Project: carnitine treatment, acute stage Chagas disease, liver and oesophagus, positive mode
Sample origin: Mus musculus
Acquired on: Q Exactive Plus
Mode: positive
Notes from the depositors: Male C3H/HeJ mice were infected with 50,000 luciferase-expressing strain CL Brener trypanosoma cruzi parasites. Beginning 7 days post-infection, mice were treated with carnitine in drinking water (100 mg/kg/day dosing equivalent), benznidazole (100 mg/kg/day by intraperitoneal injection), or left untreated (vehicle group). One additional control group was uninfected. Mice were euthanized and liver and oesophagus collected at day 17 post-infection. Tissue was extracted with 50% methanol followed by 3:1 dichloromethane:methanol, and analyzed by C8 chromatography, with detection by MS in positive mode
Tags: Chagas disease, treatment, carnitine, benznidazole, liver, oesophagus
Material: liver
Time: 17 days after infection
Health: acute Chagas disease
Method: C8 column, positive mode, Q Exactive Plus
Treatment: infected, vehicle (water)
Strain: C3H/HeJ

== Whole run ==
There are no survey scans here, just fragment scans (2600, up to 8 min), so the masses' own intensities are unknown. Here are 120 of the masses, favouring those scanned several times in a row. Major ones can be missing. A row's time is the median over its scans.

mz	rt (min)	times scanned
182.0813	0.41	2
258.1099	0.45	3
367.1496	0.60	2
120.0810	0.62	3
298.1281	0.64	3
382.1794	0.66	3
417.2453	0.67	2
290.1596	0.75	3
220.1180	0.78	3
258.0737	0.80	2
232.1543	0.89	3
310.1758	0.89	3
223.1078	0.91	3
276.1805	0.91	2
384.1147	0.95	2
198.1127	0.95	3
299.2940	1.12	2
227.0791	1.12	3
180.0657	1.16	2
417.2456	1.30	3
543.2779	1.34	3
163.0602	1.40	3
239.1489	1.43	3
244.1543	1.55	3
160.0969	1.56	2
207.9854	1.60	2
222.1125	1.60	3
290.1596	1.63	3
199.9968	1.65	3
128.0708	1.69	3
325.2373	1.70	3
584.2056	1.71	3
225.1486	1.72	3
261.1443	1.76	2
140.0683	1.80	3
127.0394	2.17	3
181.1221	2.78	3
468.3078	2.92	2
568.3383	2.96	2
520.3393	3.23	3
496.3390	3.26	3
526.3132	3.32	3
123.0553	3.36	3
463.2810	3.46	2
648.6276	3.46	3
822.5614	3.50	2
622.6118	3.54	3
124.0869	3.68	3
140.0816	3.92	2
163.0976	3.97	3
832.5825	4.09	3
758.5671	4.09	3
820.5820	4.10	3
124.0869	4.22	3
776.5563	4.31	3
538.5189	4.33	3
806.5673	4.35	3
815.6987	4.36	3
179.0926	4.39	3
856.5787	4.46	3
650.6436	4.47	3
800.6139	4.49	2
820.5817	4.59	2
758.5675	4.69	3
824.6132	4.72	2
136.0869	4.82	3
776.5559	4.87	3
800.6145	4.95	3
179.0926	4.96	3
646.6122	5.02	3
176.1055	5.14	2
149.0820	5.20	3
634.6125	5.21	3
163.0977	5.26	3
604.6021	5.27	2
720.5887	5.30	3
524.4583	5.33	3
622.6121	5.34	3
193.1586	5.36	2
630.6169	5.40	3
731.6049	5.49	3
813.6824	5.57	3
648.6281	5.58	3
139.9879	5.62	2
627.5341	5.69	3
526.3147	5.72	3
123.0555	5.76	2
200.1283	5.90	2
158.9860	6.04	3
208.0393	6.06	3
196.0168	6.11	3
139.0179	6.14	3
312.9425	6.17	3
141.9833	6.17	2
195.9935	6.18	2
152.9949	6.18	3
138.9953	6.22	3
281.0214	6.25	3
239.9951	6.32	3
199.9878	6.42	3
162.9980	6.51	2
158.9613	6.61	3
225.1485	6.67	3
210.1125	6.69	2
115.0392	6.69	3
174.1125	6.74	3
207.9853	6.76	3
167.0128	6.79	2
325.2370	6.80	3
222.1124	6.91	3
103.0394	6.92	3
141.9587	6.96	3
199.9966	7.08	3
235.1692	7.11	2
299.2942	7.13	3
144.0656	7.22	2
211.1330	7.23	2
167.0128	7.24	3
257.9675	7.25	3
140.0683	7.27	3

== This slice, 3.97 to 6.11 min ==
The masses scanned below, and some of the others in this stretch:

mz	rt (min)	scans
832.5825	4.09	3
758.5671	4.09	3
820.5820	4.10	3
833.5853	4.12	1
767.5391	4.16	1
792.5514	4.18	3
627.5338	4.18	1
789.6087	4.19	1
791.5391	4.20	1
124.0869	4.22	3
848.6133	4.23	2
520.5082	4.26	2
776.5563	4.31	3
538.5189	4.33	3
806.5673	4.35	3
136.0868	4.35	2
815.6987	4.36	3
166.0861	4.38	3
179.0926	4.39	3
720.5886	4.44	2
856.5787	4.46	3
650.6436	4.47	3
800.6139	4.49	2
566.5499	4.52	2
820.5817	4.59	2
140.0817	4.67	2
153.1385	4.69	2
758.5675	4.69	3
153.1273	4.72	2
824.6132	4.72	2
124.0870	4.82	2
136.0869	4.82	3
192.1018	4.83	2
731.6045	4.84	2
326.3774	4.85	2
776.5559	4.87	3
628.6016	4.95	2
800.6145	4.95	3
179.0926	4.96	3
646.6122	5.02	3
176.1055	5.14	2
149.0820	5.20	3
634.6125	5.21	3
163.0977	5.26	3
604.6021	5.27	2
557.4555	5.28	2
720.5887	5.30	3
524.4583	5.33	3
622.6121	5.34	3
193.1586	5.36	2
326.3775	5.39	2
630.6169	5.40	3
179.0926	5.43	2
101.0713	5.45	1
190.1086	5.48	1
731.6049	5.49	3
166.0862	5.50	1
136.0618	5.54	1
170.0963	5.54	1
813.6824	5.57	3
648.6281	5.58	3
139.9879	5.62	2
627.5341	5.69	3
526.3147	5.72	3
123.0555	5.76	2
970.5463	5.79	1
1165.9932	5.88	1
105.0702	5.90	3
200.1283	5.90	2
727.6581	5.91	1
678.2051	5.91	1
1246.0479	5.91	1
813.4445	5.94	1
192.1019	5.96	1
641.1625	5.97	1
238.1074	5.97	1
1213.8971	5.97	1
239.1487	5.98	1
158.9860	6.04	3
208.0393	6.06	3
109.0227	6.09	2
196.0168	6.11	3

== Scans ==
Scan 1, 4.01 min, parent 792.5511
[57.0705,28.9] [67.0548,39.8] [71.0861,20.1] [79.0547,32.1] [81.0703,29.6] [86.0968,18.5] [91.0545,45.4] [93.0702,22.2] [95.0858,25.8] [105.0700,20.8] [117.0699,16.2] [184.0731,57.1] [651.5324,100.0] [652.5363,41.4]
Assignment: Ion formula C45H79NO8P+; adduct and structure open. Estimated probability 0.98. Likely class: Glycerophospholipids.
Assigned peaks:
m/z 57.0705 C4H9+
m/z 67.0548 C5H7+
m/z 71.0861 C5H11+
m/z 79.0547 C6H7+
m/z 81.0703 C6H9+
m/z 86.0968 C5H12N+
m/z 91.0545 C7H7+
m/z 93.0702 C7H9+
m/z 95.0858 C7H11+
m/z 105.0700 C8H9+
m/z 117.0699 C9H9+
m/z 184.0731 C5H15NO4P+

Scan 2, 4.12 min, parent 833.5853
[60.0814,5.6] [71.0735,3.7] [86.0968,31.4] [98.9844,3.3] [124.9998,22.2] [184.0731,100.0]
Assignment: Likely the lipid PC 40:7 (C48H82NO8P, [M+H]+). What was isolated is the M+1 isotope of that ion. Estimated probability 0.75.

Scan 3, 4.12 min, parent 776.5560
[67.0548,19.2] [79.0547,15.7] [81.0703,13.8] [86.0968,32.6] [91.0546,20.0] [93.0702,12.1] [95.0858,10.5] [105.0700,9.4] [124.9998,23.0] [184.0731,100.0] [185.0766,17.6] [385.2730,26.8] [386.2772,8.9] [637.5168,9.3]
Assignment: Tentative composition C45H79NO7P+. Estimated probability 0.85. Likely class: Glycerophospholipids.
Assigned peaks:
m/z 67.0548 C5H7+
m/z 79.0547 C6H7+
m/z 81.0703 C6H9+
m/z 86.0968 C5H12N+
m/z 91.0546 C7H7+
m/z 93.0702 C7H9+
m/z 95.0858 C7H11+
m/z 105.0700 C8H9+
m/z 124.9998 C2H6O4P+
m/z 184.0731 C5H15NO4P+

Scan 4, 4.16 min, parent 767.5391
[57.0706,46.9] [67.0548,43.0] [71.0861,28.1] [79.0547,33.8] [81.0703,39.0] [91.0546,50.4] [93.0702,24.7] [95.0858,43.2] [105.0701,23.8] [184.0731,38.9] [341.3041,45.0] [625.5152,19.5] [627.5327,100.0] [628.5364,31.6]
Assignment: Ion formula C43H77NO8P+; adduct and structure open. Estimated probability 0.98. Likely class: Glycerophospholipids. What was isolated is the M+1 isotope of that ion.

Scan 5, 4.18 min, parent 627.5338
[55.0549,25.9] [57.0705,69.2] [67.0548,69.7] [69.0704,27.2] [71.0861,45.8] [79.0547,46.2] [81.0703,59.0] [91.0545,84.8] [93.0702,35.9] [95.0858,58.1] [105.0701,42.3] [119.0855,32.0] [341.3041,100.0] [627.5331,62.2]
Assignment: Tentative composition C41H71O4+. Estimated probability 0.51.
Assigned peaks:
m/z 55.0549 C4H7+
m/z 57.0705 C4H9+
m/z 67.0548 C5H7+
m/z 69.0704 C5H9+
m/z 71.0861 C5H11+
m/z 79.0547 C6H7+
m/z 81.0703 C6H9+
m/z 91.0545 C7H7+
m/z 93.0702 C7H9+
m/z 95.0858 C7H11+
m/z 105.0701 C8H9+
m/z 119.0855 C9H11+
m/z 341.3041 C21H41O3+
m/z 627.5331 precursor

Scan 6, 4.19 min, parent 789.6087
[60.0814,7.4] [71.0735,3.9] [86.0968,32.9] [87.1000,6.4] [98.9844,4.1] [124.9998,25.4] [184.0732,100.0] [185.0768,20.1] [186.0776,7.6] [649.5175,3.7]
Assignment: Tentative composition C43H86N2O8P+. Another ion of the same compound would help confirm this. Estimated probability 0.79.
Assigned peaks:
m/z 60.0814 C3H10N+
m/z 86.0968 C5H12N+
m/z 98.9844 H4O4P+
m/z 124.9998 C2H6O4P+
m/z 184.0732 C5H15NO4P+

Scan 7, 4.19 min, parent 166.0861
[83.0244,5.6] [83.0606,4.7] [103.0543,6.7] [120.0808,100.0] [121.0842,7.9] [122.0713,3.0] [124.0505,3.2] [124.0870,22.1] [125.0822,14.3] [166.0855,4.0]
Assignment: Likely Phenylalanine, NC(Cc1ccccc1)C(=O)O (C9H11NO2, [M+H]+). Estimated probability 0.89. Likely class: Carboxylic acids and derivatives.
Assigned peaks:
m/z 103.0543 C8H7+ loss of CH5NO2
m/z 120.0808 C8H10N+ phenylalanine immonium
m/z 166.0855 precursor
Possible structures for C9H11NO2 [M+H]+ (probability):
89% Phenylalanine, NC(Cc1ccccc1)C(=O)O
11% something else

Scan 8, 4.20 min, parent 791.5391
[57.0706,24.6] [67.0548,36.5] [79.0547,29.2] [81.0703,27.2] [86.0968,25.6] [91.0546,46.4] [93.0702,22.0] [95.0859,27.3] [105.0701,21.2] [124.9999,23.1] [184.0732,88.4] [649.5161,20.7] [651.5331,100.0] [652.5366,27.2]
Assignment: Tentative composition C45H77NO8P+. Estimated probability 0.84. Likely class: Glycerophospholipids. What was isolated is the M+1 isotope of that ion.

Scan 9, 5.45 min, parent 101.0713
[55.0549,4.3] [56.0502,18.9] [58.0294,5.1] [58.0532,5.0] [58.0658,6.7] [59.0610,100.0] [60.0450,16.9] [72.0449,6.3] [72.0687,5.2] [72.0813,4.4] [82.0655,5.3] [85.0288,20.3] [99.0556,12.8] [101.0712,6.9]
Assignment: Ion C4H9N2O+, likely [M+H]+ of C4H8N2O; structure open. Estimated probability 0.81.
Assigned peaks:
m/z 56.0502 C3H6N+ loss of CH3NO
m/z 58.0294 C2H4NO+ loss of C2H5N
m/z 58.0658 C3H8N+ loss of HNCO
m/z 59.0610 C2H7N2+ loss of C2H2O
m/z 60.0450 C2H6NO+ loss of C2H3N
m/z 72.0449 C3H6NO+ loss of CH3N
m/z 101.0712 precursor

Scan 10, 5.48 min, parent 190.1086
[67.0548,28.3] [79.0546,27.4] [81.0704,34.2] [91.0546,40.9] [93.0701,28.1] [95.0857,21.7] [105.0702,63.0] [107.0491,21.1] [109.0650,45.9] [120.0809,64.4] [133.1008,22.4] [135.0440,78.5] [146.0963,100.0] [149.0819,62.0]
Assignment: Ion formula C9H12N5+; adduct and structure open. A better scan would help confirm this. Estimated probability 0.90.
Assigned peaks:
m/z 67.0548 C5H7+
m/z 79.0546 C6H7+
m/z 81.0704 C6H9+
m/z 149.0819 C7H9N4+ loss of C2H3N

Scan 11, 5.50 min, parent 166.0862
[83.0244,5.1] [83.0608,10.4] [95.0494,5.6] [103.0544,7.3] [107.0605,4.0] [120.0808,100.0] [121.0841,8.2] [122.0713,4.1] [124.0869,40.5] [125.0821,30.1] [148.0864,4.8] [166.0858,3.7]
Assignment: Likely Phenylalanine, NC(Cc1ccccc1)C(=O)O (C9H11NO2, [M+H]+). Estimated probability 0.87. Likely class: Carboxylic acids and derivatives.
Assigned peaks:
m/z 95.0494 C6H7O+ loss of C3H5NO
m/z 103.0544 C8H7+ loss of CH5NO2
m/z 120.0808 C8H10N+ phenylalanine immonium
m/z 166.0858 precursor
Possible structures for C9H11NO2 [M+H]+ (probability):
87% Phenylalanine, NC(Cc1ccccc1)C(=O)O
13% something else

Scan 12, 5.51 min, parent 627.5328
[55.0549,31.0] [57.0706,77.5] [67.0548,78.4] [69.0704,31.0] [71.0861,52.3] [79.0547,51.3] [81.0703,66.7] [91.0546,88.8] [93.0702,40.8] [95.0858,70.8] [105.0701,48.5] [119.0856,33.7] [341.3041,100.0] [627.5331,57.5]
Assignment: Tentative composition C41H71O4+. Estimated probability 0.51.
Assigned peaks:
m/z 55.0549 C4H7+
m/z 57.0706 C4H9+
m/z 67.0548 C5H7+
m/z 69.0704 C5H9+
m/z 71.0861 C5H11+
m/z 79.0547 C6H7+
m/z 81.0703 C6H9+
m/z 91.0546 C7H7+
m/z 93.0702 C7H9+
m/z 95.0858 C7H11+
m/z 105.0701 C8H9+
m/z 119.0856 C9H11+
m/z 341.3041 C21H41O3+
m/z 627.5331 precursor

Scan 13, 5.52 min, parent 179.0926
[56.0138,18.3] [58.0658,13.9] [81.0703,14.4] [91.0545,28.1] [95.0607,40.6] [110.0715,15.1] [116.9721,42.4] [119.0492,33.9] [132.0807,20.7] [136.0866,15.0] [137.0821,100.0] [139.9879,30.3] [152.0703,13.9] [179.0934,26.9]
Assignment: Tentative composition C8H11N4O+. Estimated probability 0.56.
Assigned peaks:
m/z 56.0138 C2H2NO+
m/z 58.0658 C3H8N+
m/z 81.0703 C6H9+ loss of C2H2N4O
m/z 95.0607 C5H7N2+ loss of C3H4N2O
m/z 110.0715 C5H8N3+ loss of C3H3NO
m/z 136.0866 C7H10N3+ loss of HNCO
m/z 137.0821 C6H9N4+ loss of C2H2O
m/z 152.0703 C6H8N4O+•
m/z 179.0934 precursor
Possible structures for C8H10N4O [M+H]+ (probability):
5% CC(=O)Nc1c(C#N)c(C)nn1C (in silico)
5% Cc1nc(N)nc2c1CCC(=O)N2
90% something else

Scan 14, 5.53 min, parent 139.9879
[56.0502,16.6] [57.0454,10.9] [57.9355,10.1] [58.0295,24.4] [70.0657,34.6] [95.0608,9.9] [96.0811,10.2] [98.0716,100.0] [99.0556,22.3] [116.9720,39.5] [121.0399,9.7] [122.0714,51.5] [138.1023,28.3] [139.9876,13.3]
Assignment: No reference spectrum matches. Formula: undetermined.

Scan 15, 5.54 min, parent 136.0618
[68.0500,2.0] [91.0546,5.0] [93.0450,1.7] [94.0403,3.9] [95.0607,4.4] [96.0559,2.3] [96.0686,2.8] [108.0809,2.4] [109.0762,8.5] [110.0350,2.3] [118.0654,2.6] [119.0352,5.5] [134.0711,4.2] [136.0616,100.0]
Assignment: Ion formula C5H6N5+; adduct and structure open.

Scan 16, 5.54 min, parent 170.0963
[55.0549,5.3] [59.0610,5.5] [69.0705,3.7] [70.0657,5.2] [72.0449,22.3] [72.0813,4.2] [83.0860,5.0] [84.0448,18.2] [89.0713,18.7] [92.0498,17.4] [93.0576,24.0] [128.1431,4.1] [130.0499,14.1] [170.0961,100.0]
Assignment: Ion formula C12H12N+; adduct and structure open.

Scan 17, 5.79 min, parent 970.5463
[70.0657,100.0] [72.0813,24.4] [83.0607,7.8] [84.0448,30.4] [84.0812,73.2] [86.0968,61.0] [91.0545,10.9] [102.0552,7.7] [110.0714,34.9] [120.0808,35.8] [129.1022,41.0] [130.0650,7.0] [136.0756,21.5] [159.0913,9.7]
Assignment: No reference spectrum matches. Formula: undetermined. Low-mass fragments fit 159.0913 C10H11N2+, 130.0650 C9H8N+, 120.0808 C8H10N+, 110.0714 C5H8N3+, 102.0552 C4H8NO2+, 91.0545 C7H7+, 86.0968 C5H12N+, 84.0812 C5H10N+, 84.0448 C4H6NO+, 83.0607 C4H7N2+, 72.0813 C4H10N+, 70.0657 C4H8N+. Commonly read as 120.0808 (phenylalanine immonium), 110.0714 (histidine immonium), 84.0812 (lysine or pipecolate immonium), though other structures fit.

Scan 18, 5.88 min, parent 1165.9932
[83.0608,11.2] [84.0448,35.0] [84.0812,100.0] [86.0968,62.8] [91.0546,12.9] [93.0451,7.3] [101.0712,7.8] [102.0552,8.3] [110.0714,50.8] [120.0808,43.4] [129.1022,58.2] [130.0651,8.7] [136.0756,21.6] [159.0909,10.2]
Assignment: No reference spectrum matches. Formula: undetermined. Low-mass fragments fit 130.0651 C9H8N+, 120.0808 C8H10N+, 110.0714 C5H8N3+, 102.0552 C4H8NO2+, 101.0712 C4H9N2O+, 93.0451 C5H5N2+, 91.0546 C7H7+, 86.0968 C5H12N+, 84.0812 C5H10N+, 84.0448 C4H6NO+, 83.0608 C4H7N2+. Commonly read as 120.0808 (phenylalanine immonium), 110.0714 (histidine immonium), 84.0812 (lysine or pipecolate immonium), though other structures fit.

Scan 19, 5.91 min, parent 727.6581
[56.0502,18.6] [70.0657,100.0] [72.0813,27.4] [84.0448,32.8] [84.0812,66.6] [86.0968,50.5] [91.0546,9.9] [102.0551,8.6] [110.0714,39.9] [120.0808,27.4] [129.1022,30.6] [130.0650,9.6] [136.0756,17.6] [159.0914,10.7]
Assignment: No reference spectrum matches. Formula candidates: C43H87N2O6+ 0.09. Low-mass fragments fit 159.0914 C10H11N2+, 130.0650 C9H8N+, 120.0808 C8H10N+, 110.0714 C5H8N3+, 102.0551 C4H8NO2+, 91.0546 C7H7+, 86.0968 C5H12N+, 84.0812 C5H10N+, 84.0448 C4H6NO+, 72.0813 C4H10N+, 70.0657 C4H8N+, 56.0502 C3H6N+. Commonly read as 120.0808 (phenylalanine immonium), 110.0714 (histidine immonium), 86.0968 (leucine or isoleucine immonium), though other structures fit.

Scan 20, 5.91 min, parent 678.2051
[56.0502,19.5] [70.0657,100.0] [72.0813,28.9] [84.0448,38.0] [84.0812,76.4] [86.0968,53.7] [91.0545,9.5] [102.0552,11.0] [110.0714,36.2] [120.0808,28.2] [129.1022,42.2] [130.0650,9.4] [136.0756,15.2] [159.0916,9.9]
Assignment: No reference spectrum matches. Formula: undetermined. Low-mass fragments fit 159.0916 C10H11N2+, 130.0650 C9H8N+, 120.0808 C8H10N+, 110.0714 C5H8N3+, 102.0552 C4H8NO2+, 91.0545 C7H7+, 86.0968 C5H12N+, 84.0812 C5H10N+, 84.0448 C4H6NO+, 72.0813 C4H10N+, 70.0657 C4H8N+, 56.0502 C3H6N+. Commonly read as 120.0808 (phenylalanine immonium), 110.0714 (histidine immonium), 84.0812 (lysine or pipecolate immonium), though other structures fit.

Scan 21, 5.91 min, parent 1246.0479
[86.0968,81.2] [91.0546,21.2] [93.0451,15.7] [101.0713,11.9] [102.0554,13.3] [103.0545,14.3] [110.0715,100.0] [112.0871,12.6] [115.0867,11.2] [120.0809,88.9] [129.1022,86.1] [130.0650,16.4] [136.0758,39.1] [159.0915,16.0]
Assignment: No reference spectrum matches. Formula: undetermined. Low-mass fragments fit 159.0915 C10H11N2+, 130.0650 C9H8N+, 120.0809 C8H10N+, 115.0867 C5H11N2O+, 112.0871 C5H10N3+, 110.0715 C5H8N3+, 103.0545 C8H7+, 102.0554 C4H8NO2+, 101.0713 C4H9N2O+, 93.0451 C5H5N2+, 91.0546 C7H7+, 86.0968 C5H12N+. Commonly read as 159.0915 (tryptophan immonium), 130.0650 (indole methylene), 120.0809 (phenylalanine immonium), though other structures fit.

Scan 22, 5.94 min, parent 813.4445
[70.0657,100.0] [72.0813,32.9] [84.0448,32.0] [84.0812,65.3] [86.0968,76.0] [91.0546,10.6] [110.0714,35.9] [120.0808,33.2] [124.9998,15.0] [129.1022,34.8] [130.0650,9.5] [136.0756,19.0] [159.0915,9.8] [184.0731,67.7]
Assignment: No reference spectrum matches. Formula: undetermined. Low-mass fragments fit 159.0915 C10H11N2+, 130.0650 C9H8N+, 120.0808 C8H10N+, 110.0714 C5H8N3+, 91.0546 C7H7+, 86.0968 C5H12N+, 84.0812 C5H10N+, 84.0448 C4H6NO+, 72.0813 C4H10N+, 70.0657 C4H8N+. Commonly read as 120.0808 (phenylalanine immonium), 110.0714 (histidine immonium), 84.0812 (lysine or pipecolate immonium), though other structures fit.

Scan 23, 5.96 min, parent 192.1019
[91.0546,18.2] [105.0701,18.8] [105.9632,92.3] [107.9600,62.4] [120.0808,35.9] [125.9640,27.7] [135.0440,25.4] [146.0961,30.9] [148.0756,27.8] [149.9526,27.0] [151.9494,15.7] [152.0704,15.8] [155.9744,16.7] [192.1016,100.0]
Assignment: Tentative composition C11H14NO2+. This spectrum alone may not be enough to confirm it.

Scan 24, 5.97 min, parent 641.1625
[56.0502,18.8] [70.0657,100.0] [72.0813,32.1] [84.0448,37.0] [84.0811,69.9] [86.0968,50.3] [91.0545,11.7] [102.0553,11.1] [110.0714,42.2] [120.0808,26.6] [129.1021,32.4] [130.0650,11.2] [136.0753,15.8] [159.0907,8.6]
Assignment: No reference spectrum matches. Formula candidates: C18H33N4O21+ 0.50. Top candidate: [M+H]+ of C18H32N4O21. Assuming C18H33N4O21+: peaks explained: 136.0753 C8H10NO+, 130.0650 C9H8N+, 129.1021 C6H13N2O+, 120.0808 C8H10N+, 110.0714 C5H8N3+, 102.0553 C4H8NO2+, 91.0545 C7H7+, 86.0968 C5H12N+, 84.0811 C5H10N+, 84.0448 C4H6NO+, 72.0813 C4H10N+, 70.0657 C4H8N+, 56.0502 C3H6N+.

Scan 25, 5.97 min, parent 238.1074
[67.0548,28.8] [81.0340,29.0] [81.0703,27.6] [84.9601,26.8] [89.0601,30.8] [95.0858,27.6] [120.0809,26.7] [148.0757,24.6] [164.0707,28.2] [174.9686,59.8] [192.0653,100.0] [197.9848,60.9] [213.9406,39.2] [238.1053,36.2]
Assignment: Ion formula C12H16NO4+; adduct and structure open. A better scan would help confirm this. Estimated probability 0.96.
Assigned peaks:
m/z 67.0548 C5H7+
m/z 81.0340 C5H5O+
m/z 81.0703 C6H9+
m/z 89.0601 C4H9O2+
m/z 95.0858 C7H11+
m/z 120.0809 C8H10N+
m/z 148.0757 C9H10NO+ loss of C3H6O3
m/z 164.0707 C9H10NO2+ loss of C3H6O2
m/z 192.0653 C10H10NO3+ loss of C2H6O
m/z 238.1053 precursor

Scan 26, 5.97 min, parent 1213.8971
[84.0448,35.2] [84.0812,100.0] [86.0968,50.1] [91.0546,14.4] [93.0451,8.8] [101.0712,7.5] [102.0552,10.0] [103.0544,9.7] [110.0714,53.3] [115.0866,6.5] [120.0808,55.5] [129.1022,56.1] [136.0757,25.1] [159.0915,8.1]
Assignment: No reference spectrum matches. Formula: undetermined. Low-mass fragments fit 159.0915 C10H11N2+, 120.0808 C8H10N+, 115.0866 C5H11N2O+, 110.0714 C5H8N3+, 103.0544 C8H7+, 102.0552 C4H8NO2+, 101.0712 C4H9N2O+, 93.0451 C5H5N2+, 91.0546 C7H7+, 86.0968 C5H12N+, 84.0812 C5H10N+, 84.0448 C4H6NO+. Commonly read as 120.0808 (phenylalanine immonium), 110.0714 (histidine immonium), 86.0968 (leucine or isoleucine immonium), though other structures fit.

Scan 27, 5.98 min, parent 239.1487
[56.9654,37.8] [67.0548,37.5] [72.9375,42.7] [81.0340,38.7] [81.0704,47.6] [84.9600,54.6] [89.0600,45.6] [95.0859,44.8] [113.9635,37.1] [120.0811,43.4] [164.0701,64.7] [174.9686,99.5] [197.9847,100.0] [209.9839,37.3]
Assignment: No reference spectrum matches. Formula: undetermined. Low-mass fragments fit 120.0811 C8H10N+, 95.0859 C7H11+, 89.0600 C4H9O2+, 81.0704 C6H9+, 81.0340 C5H5O+, 67.0548 C5H7+. Commonly read as 120.0811 (phenylalanine immonium), 89.0600 (polyethylene glycol unit), though other structures fit.

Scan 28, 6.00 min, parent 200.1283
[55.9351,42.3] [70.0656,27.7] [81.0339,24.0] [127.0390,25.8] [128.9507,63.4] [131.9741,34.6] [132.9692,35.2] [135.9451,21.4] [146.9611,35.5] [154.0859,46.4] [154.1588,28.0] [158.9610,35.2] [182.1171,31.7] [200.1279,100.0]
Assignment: Tentative composition C10H18NO3+.

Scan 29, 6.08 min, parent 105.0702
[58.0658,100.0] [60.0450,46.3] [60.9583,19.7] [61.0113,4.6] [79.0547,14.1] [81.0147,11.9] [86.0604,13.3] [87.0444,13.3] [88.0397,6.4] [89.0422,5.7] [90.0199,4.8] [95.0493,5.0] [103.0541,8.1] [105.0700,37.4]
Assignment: Ion formula C8H9+; adduct and structure open. May be an in-source fragment. Much of the strong signal is not assigned to this ion.

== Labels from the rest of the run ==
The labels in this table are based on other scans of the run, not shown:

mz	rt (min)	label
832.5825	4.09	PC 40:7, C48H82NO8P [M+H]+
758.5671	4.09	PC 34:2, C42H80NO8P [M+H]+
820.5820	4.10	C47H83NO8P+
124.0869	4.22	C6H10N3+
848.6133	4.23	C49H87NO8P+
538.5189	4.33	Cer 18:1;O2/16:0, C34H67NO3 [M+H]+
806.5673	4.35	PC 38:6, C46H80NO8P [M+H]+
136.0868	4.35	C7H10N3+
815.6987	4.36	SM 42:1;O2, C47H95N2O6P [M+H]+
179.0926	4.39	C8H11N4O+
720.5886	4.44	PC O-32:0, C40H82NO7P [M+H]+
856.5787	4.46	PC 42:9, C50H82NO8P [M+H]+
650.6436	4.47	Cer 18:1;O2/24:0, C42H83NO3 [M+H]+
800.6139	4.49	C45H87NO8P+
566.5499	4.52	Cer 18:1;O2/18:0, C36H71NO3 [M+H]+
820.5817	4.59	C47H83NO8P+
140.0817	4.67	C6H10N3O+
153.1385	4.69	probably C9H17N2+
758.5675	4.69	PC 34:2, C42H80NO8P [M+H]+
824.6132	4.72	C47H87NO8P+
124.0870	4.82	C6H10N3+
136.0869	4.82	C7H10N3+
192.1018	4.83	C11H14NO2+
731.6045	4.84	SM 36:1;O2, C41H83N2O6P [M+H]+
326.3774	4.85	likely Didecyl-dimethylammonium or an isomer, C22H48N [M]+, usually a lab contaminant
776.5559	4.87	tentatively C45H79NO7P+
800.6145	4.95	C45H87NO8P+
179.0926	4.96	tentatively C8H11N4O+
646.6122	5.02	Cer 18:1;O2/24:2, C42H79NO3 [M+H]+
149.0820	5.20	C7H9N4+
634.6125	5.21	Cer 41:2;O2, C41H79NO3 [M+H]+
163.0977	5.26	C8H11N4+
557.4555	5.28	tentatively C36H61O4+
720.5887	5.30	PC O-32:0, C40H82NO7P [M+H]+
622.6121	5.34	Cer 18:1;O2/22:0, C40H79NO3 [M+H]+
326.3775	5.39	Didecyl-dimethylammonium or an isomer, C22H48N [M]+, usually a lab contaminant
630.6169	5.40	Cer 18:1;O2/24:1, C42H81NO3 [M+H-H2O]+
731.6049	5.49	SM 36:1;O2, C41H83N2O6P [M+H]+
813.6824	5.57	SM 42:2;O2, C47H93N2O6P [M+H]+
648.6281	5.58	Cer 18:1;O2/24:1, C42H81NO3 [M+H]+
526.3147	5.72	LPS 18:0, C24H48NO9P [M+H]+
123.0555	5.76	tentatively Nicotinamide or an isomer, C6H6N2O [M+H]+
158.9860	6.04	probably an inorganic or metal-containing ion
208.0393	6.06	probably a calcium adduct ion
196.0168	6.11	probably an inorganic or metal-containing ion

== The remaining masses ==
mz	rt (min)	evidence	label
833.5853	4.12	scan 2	perhaps an isotope peak of C48H83NO8P+
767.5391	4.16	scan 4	perhaps an isotope peak of C43H77NO8P+
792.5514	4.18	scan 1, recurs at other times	C45H79NO8P+ (perhaps background, or a peak's tail)
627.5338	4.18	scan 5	tentatively C41H71O4+
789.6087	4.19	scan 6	tentatively C43H86N2O8P+
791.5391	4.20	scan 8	perhaps an isotope peak of C45H77NO8P+
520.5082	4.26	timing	probably [M+H-H2O]+ of the molecule that gives 538.5189 (Cer 18:1;O2/16:0)
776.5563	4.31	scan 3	tentatively C45H79NO7P+
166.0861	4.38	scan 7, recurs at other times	likely Phenylalanine, C9H11NO2 [M+H]+ (perhaps background, or a peak's tail)
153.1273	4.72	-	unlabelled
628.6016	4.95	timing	probably [M+H-H2O]+ of the molecule that gives 646.6122 (Cer 18:1;O2/24:2)
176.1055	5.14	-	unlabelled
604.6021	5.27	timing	probably [M+H-H2O]+ of the molecule that gives 622.6121 (Cer 18:1;O2/22:0)
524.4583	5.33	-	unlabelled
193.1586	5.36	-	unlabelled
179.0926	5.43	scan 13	tentatively C8H11N4O+
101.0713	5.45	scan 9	probably C4H8N2O [M+H]+
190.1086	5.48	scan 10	probably C9H12N5+
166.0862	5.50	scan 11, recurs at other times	likely Phenylalanine, C9H11NO2 [M+H]+ (perhaps background, or a peak's tail)
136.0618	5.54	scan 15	probably C5H6N5+
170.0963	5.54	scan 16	probably C12H12N+
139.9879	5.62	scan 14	unlabelled
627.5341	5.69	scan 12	tentatively C41H71O4+
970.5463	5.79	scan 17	unlabelled
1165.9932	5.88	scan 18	unlabelled
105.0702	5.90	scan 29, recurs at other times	probably C8H9+ (the spectrum may be mixed) (perhaps background, or a peak's tail)
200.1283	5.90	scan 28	tentatively C10H18NO3+
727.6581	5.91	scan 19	unlabelled
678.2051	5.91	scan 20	unlabelled
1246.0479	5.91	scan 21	unlabelled
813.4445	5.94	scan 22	unlabelled
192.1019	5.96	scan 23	tentatively C11H14NO2+
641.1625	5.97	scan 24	unlabelled
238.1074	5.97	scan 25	probably C12H16NO4+
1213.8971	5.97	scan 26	unlabelled
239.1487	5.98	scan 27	unlabelled
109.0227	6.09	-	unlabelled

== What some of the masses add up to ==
- At 4.33 min, 2 masses probably come from one molecule, Cer 18:1;O2/16:0 (C34H67NO3): 538.5189 [M+H]+ and 520.5082 [M+H-H2O]+.
- At 5.02 min, 2 masses probably come from one molecule, Cer 18:1;O2/24:2 (C42H79NO3): 646.6122 [M+H]+ and 628.6016 [M+H-H2O]+.
- At 5.34 min, 2 masses probably come from one molecule, Cer 18:1;O2/22:0 (C40H79NO3): 622.6121 [M+H]+ and 604.6021 [M+H-H2O]+.